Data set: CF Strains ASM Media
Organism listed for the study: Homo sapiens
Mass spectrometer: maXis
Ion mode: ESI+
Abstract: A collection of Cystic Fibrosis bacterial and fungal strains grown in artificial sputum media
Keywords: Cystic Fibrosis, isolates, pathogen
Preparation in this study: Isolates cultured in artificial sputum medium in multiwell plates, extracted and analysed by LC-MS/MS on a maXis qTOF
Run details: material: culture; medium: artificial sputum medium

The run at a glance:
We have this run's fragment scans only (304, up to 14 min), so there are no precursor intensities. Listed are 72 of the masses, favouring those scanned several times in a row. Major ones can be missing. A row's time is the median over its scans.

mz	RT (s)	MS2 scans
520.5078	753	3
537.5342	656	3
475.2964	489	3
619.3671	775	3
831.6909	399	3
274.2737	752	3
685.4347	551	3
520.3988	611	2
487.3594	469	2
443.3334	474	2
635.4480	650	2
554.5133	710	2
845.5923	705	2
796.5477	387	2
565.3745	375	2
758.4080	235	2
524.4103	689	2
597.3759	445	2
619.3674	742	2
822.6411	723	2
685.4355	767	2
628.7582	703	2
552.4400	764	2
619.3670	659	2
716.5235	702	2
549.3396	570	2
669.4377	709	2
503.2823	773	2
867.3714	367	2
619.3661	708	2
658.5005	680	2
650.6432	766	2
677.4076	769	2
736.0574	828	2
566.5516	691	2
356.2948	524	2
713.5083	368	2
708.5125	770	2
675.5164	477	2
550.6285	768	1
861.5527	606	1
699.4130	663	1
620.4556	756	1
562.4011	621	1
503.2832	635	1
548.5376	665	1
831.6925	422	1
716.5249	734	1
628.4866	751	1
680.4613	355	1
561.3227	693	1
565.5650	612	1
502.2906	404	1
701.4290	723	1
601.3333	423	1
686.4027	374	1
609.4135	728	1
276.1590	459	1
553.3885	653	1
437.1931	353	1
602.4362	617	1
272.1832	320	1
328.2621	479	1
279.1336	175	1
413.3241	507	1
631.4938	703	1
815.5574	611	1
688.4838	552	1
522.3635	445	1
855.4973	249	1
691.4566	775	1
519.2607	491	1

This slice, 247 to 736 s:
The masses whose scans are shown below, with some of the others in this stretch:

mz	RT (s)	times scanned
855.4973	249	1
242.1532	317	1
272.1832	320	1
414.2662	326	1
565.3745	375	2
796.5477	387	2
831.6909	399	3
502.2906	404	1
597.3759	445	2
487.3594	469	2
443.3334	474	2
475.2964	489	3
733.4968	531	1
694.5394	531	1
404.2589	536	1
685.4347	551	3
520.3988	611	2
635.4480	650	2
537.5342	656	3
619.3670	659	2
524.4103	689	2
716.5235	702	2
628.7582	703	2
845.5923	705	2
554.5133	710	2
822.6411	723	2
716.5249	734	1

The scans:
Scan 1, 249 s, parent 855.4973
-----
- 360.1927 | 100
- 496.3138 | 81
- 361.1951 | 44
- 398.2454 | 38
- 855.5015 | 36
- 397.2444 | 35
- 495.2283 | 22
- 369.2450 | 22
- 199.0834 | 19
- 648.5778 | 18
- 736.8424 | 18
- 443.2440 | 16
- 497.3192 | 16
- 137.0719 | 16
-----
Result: Best ion formula, uncertain: C43H67N8O10+. (p = 0.59).
Assigned peaks:
137.0719 C7H9N2O+
199.0834 C7H11N4O3+
855.5015 precursor
Chance of each structure for C43H66N8O10 [M+H]+:
0.13 CC(C)C(NC(=O)C(NC(=O)C1CCCN1C(=O)C(N)C(C)O)C(C)C)C(=O)NC(C(=O)N1CCCC1C(=O)N1CCCC1C(=O)NC(Cc1ccccc1)C(=O)O)C(C)C
0.87 other

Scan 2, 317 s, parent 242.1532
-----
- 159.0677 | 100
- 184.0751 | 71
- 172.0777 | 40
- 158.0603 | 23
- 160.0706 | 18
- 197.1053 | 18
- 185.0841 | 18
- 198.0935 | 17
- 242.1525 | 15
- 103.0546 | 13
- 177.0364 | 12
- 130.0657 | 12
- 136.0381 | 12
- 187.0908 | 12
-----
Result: By mass alone: 130.0657 C9H8N+, 103.0546 C8H7+.

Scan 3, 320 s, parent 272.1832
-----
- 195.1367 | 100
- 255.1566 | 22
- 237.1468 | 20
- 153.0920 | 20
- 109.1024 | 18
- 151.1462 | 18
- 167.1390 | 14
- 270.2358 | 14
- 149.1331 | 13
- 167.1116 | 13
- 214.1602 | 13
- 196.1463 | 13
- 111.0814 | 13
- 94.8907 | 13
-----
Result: Mass differences fit NH3 to 255.1566, H2O + NH3 to 237.1468.

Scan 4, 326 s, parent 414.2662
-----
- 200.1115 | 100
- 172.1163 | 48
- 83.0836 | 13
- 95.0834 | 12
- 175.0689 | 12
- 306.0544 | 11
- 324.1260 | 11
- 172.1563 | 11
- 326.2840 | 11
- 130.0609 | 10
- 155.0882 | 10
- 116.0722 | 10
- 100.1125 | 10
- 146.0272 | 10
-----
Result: By mass alone: 100.1125 C6H14N+. Ranked ion formulas (unconfirmed): C22H40NO4S+ 0.43.

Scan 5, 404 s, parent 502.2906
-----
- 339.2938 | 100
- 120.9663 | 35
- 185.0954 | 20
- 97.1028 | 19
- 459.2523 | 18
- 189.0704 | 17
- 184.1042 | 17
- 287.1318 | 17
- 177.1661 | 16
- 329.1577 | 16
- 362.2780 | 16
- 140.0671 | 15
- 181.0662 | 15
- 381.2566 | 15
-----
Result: Best ion formula, uncertain: C23H46NNaO7P+.

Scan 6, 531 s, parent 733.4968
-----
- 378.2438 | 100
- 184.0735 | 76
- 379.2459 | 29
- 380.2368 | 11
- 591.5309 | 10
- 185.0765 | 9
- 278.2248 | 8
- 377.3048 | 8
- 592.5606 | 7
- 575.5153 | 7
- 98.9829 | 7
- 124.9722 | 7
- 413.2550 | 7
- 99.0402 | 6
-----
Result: Unknown.

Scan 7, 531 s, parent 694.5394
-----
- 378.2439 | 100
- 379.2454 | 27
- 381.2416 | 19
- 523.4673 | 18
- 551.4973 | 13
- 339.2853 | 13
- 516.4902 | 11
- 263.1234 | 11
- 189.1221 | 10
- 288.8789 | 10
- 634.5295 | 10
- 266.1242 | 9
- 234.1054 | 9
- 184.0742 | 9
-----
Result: Best ion formula, uncertain: C37H77NO8P+.

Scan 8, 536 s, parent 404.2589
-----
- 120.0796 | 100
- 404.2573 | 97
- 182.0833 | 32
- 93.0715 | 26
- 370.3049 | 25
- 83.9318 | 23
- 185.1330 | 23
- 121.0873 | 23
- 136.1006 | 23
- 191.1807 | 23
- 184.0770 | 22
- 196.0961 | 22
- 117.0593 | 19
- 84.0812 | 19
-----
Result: By mass alone: 84.0812 C5H10N+. Possible markers: 84.0812 (lysine or pipecolate immonium).

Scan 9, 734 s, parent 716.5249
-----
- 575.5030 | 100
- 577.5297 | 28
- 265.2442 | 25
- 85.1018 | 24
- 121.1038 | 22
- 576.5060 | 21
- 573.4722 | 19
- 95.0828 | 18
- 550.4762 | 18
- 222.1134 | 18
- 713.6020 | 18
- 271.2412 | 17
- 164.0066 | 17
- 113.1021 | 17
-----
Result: Best ion formula, uncertain: C39H75NO8P+.

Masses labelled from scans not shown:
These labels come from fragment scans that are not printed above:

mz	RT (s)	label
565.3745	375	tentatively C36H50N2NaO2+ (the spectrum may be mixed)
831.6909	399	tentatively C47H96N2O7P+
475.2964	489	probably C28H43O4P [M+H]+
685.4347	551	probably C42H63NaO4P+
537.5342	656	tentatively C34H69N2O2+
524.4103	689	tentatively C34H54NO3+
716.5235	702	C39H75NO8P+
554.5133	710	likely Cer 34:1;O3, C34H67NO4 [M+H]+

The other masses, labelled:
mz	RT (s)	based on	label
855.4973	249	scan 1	tentatively C43H67N8O10+
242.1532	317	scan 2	unlabelled
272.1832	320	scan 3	unlabelled
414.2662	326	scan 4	unlabelled
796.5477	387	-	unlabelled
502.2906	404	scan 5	tentatively C23H46NNaO7P+
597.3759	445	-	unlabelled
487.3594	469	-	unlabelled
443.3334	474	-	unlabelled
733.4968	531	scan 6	unlabelled
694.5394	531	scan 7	tentatively C37H77NO8P+
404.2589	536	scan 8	unlabelled
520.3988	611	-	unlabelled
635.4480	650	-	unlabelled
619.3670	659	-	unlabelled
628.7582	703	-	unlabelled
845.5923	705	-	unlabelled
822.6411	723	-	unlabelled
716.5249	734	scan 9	tentatively C39H75NO8P+